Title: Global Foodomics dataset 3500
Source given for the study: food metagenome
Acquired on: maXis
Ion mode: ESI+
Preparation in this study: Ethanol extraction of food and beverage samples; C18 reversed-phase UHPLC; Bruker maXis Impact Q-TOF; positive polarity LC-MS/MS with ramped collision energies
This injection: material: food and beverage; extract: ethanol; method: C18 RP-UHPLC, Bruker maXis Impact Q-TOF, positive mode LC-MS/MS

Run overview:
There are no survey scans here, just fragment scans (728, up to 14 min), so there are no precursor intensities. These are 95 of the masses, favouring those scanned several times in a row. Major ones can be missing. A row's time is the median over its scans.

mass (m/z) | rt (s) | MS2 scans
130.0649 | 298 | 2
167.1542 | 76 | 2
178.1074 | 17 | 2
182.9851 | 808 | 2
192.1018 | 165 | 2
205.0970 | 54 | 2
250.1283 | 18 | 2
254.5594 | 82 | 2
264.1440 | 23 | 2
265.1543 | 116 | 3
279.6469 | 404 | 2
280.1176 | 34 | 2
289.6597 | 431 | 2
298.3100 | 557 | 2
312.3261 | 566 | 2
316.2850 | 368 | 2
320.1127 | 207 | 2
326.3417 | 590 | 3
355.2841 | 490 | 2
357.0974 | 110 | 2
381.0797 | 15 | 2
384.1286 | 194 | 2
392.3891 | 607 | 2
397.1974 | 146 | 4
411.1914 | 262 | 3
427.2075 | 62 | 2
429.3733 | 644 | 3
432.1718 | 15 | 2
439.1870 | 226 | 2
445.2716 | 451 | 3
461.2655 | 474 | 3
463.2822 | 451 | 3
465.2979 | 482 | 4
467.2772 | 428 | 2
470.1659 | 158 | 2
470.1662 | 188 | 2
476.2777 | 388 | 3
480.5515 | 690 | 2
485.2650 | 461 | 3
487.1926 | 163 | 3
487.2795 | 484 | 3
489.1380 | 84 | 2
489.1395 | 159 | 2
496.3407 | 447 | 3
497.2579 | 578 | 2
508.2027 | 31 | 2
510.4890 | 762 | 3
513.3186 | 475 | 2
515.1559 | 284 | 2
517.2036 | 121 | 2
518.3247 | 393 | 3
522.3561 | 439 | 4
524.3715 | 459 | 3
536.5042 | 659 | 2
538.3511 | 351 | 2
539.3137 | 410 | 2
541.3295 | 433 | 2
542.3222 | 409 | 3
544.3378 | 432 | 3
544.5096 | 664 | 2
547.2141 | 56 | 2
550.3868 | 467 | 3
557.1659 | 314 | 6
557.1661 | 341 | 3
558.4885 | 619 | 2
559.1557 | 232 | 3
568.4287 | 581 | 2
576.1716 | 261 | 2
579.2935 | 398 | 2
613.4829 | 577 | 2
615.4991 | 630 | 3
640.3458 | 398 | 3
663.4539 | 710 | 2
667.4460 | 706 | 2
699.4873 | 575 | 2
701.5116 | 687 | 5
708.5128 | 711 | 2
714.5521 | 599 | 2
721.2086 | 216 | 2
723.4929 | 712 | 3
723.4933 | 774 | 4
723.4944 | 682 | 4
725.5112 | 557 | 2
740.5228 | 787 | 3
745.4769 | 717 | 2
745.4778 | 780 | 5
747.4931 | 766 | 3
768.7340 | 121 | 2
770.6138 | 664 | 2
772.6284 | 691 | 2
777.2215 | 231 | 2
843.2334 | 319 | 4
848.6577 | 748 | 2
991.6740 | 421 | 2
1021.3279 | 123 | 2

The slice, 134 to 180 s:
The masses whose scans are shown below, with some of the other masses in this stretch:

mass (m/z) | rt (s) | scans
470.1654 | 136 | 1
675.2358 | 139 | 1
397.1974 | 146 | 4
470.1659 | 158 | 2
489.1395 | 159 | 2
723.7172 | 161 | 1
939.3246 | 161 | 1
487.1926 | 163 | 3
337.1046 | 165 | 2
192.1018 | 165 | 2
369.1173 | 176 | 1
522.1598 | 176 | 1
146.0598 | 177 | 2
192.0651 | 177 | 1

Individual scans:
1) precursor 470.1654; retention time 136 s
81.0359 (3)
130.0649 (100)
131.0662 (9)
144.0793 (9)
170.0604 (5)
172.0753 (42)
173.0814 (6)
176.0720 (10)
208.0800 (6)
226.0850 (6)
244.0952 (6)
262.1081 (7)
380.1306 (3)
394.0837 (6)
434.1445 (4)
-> Fragments: 262.1081 C14H16NO4+, 226.0850 C14H12NO2+, 172.0753 C11H10NO+, 170.0604 C11H8NO+, 130.0649 C9H8N+. Likely formula C21H27NO11 ([M+H]+, ion C21H28NO11+).
Ranked candidates for C21H27NO11 [M+H]+: O=C(Cc1cn(C2OC(CO)C(O)C2O)c2ccccc12)OCC1OC(O)C(O)C(O)C1O (in silico) 0.09 | O=C(O)Cc1cn(C2OCC(O)C(O)C2OC2OC(CO)C(O)C(O)C2O)c2ccccc12 0.04 | O=C(Cc1cn(C2OC(CO)C(O)C2O)c2ccccc12)OC1OC(CO)C(O)C(O)C1O (in silico) 0.03 | other 0.84

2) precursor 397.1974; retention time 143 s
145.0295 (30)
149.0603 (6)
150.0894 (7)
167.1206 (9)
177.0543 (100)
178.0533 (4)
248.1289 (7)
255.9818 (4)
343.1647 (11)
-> Mass differences fit 3 H2O to 343.1647. Peaks explained: 343.1647 C19H23N2O4+, 248.1289 C14H18NO3+, 177.0543 C10H9O3+. Likely formula C19H28N2O7 ([M+H]+, ion C19H29N2O7+).

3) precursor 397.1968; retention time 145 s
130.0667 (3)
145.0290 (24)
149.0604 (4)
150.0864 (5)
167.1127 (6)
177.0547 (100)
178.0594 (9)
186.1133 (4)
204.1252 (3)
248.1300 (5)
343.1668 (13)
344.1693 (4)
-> Mass differences fit 3 H2O to 343.1668. Assigned ions: 343.1668 C19H23N2O4+, 177.0547 C10H9O3+, 149.0604 C9H9O2+, 145.0290 C9H5O2+. Likely formula C19H28N2O7 ([M+H]+, ion C19H29N2O7+).

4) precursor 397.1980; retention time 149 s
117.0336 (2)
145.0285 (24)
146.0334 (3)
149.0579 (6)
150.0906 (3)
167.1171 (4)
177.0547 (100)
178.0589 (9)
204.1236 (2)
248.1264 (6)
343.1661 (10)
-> Assigned product ions: 177.0547 C10H9O3+, 145.0285 C9H5O2+, 117.0336 C8H5O+. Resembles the [M+H]+ spectrum of Feruloylputrescine (COc1cc(C=CC(=O)NCCCCN)ccc1O, m/z 265.1547); the precursor differs by +C5H8O4. Formula C19H28N2O7, [M+H]+. Reads as a pentose added. Treat the relationship as a lead only.

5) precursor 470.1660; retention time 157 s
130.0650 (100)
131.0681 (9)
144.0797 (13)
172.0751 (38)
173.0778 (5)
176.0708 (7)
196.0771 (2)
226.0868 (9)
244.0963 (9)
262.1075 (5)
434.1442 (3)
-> Fragment formulas: 244.0963 C14H14NO3+, 226.0868 C14H12NO2+, 172.0751 C11H10NO+, 130.0650 C9H8N+. Likely formula C21H27NO11 ([M+H]+, ion C21H28NO11+).
Ranked candidates for C21H27NO11 [M+H]+: O=C(Cc1cn(C2OC(CO)C(O)C2O)c2ccccc12)OCC1OC(O)C(O)C(O)C1O (in silico) 0.09 | O=C(O)Cc1cn(C2OCC(O)C(O)C2OC2OC(CO)C(O)C(O)C2O)c2ccccc12 0.04 | O=C(Cc1cn(C2OC(CO)C(O)C2O)c2ccccc12)OC1OC(CO)C(O)C(O)C1O (in silico) 0.03 | other 0.84

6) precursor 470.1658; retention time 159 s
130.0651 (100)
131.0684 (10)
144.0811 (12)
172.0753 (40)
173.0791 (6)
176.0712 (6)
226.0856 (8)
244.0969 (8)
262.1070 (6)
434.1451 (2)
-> Fragments: 172.0753 C11H10NO+, 130.0651 C9H8N+. Likely formula C21H27NO11 ([M+H]+, ion C21H28NO11+).
Ranked candidates for C21H27NO11 [M+H]+: O=C(Cc1cn(C2OC(CO)C(O)C2O)c2ccccc12)OCC1OC(O)C(O)C(O)C1O (in silico) 0.09 | O=C(O)Cc1cn(C2OCC(O)C(O)C2OC2OC(CO)C(O)C(O)C2O)c2ccccc12 0.04 | O=C(Cc1cn(C2OC(CO)C(O)C2O)c2ccccc12)OC1OC(CO)C(O)C(O)C1O (in silico) 0.03 | other 0.84

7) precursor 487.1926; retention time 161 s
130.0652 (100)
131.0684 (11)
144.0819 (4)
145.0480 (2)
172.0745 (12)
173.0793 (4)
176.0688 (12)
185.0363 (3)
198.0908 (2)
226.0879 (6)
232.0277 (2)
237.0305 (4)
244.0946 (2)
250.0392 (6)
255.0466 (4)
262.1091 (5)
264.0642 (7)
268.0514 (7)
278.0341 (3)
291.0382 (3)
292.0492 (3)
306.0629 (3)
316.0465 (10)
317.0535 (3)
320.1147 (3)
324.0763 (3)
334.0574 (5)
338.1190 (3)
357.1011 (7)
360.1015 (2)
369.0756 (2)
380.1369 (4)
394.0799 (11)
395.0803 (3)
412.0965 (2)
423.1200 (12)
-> Elutes with scan 5, and together they fit one molecule, C21H27NO11, as [M+H]+ there and [M+NH4]+ here. So this ion is probably C21H31N2O11+.

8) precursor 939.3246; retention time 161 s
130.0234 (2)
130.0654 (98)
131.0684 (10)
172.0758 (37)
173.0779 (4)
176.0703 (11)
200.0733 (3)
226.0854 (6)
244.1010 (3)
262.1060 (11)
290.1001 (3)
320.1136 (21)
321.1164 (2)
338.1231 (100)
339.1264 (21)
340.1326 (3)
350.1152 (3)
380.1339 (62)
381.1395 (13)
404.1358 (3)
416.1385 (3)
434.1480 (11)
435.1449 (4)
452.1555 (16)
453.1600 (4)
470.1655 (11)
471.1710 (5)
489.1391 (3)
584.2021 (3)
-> Elutes with scan 5, and the two masses fit one molecule, C21H27NO11, as [M+H]+ there and [2M+H]+ here. So this ion is probably C42H55N2O22+.

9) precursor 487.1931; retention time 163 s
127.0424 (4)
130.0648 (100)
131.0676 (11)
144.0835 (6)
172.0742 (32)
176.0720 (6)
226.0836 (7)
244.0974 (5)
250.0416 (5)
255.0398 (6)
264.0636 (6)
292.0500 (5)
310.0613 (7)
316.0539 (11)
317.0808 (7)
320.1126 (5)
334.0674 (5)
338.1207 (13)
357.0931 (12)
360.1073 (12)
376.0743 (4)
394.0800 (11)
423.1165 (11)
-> Elutes with scan 5, and the two masses fit one molecule, C21H27NO11, as [M+H]+ there and [M+NH4]+ here. That would make the ion C21H31N2O11+.

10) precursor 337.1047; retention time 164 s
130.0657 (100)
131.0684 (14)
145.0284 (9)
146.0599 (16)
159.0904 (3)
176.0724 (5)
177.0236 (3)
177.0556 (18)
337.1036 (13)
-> The ion is C18H18NaO5+. Another ion of the same compound would help confirm this. Some main peaks are unassigned, so the spectrum may be mixed.

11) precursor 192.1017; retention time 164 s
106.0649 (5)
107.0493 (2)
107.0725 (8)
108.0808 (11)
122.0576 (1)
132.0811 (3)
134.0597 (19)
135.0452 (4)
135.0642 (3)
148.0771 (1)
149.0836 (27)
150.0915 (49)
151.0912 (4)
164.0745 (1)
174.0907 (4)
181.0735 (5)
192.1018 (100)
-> Fragment formulas: 150.0915 C9H12NO+, 134.0597 C8H8NO+. The ion is C11H14NO2+.

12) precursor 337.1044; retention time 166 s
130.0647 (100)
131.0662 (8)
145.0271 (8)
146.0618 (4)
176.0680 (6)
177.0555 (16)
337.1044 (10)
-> The ion is C18H18NaO5+. Another ion of the same compound would help confirm this. Some main peaks are unassigned, so the spectrum may be mixed.

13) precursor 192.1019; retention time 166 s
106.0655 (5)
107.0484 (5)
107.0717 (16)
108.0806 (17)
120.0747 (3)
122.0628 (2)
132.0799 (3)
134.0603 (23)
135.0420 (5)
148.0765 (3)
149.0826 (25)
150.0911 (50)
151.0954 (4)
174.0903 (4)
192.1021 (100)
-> Peaks explained: 150.0911 C9H12NO+, 134.0603 C8H8NO+, 132.0799 C9H10N+, 108.0806 C7H10N+, 107.0484 C7H7O+, 106.0655 C7H8N+. The ion is C11H14NO2+. Likely class: Pyridines and derivatives.

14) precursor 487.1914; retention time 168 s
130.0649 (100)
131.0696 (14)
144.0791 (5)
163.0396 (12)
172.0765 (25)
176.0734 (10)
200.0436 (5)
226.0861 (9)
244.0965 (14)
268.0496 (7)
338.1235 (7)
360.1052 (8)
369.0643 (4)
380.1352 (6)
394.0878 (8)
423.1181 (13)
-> Elutes with scan 5, and together they fit one molecule, C21H27NO11, as [M+H]+ there and [M+NH4]+ here. The ion is then C21H31N2O11+.

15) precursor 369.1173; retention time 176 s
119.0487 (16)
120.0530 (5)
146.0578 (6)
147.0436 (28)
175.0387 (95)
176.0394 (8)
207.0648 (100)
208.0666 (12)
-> Assigned product ions: 207.0648 C11H11O4+, 175.0387 C10H7O3+. The ion is C17H21O9+. Likely class: Cinnamic acids and derivatives.

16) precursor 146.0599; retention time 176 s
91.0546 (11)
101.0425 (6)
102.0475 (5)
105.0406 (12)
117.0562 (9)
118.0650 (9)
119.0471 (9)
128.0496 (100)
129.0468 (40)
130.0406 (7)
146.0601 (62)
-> The ion is C9H8NO+. May be an in-source fragment.

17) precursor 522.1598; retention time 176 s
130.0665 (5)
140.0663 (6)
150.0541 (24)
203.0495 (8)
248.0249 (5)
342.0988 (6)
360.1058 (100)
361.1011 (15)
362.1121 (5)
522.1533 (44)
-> Assigned product ions: 360.1058 C16H19NNaO7+, 248.0249 C4H10NO11+, 150.0541 C8H8NO2+. Likely formula C22H29NO12 ([M+Na]+, ion C22H29NNaO12+). Likely class: Indoles and derivatives.
Ranked candidates for C22H29NO12 [M+Na]+: O=C(Cc1c[nH]c2ccccc12)OC1C(O)C(O)C(O)C(OC2OC(CO)C(O)C(O)C2O)C1O 0.08 | O=C(Cc1c[nH]c2ccccc12)OC1C(OC2(CO)OC(CO)C(O)C2O)OC(CO)C(O)C1O (in silico) 0.05 | O=C(Cc1c[nH]c2ccccc12)OCC1OC(OC2(CO)OC(CO)C(O)C2O)C(O)C(O)C1O 0.05 | other 0.82

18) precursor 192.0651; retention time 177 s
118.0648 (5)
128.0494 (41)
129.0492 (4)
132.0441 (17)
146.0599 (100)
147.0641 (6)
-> Neutral losses: CH2O2 (formic acid (or H2O + CO)) to 146.0599. Level 2: (2-oxo-2,3-dihydro-1H-indol-3-yl)acetic acid | C10H9NO3 | [M+H]+ | O=C(O)CC1C(O)=Nc2ccccc21 The spectrum does not separate it from 2-oxo-1,2,3,4-tetrahydroquinoline-4-carboxylic acid (O=C1CC(C(=O)O)c2ccccc2N1).

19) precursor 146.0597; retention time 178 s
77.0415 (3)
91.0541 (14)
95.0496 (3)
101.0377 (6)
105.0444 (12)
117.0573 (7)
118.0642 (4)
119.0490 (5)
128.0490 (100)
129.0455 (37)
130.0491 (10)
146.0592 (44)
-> Fragments: 128.0490 C9H6N+, 119.0490 C8H7O+, 118.0642 C8H8N+, 101.0377 C8H5+, 91.0541 C7H7+. The ion is C9H8NO+. May be an in-source fragment.

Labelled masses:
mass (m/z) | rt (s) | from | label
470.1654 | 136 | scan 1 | probably C21H27NO11 [M+H]+
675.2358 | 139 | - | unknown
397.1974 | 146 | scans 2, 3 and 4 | probably C19H28N2O7 [M+H]+
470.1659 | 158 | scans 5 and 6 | probably C21H27NO11 [M+H]+
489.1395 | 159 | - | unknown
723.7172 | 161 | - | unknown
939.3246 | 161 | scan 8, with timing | probably [2M+H]+ of the molecule that gives 470.1659 (C21H27NO11)
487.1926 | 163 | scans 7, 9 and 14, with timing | probably [M+NH4]+ of the molecule that gives 470.1659 (C21H27NO11)
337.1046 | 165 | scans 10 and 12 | probably C18H18NaO5+ (the spectrum may be mixed)
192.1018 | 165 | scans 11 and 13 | C11H14NO2+
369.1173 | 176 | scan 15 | C17H21O9+
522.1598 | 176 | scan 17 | probably C22H29NO12 [M+Na]+
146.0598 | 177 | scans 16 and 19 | probably C9H8NO+
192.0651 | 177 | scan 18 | putatively (2-oxo-2,3-dihydro-1H-indol-3-yl)acetic acid or an isomer, C10H9NO3 [M+H]+

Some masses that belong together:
- At 158 s, 3 masses probably come from one molecule, C21H27NO11: 470.1659 [M+H]+, 487.1926 [M+NH4]+ and 939.3246 [2M+H]+.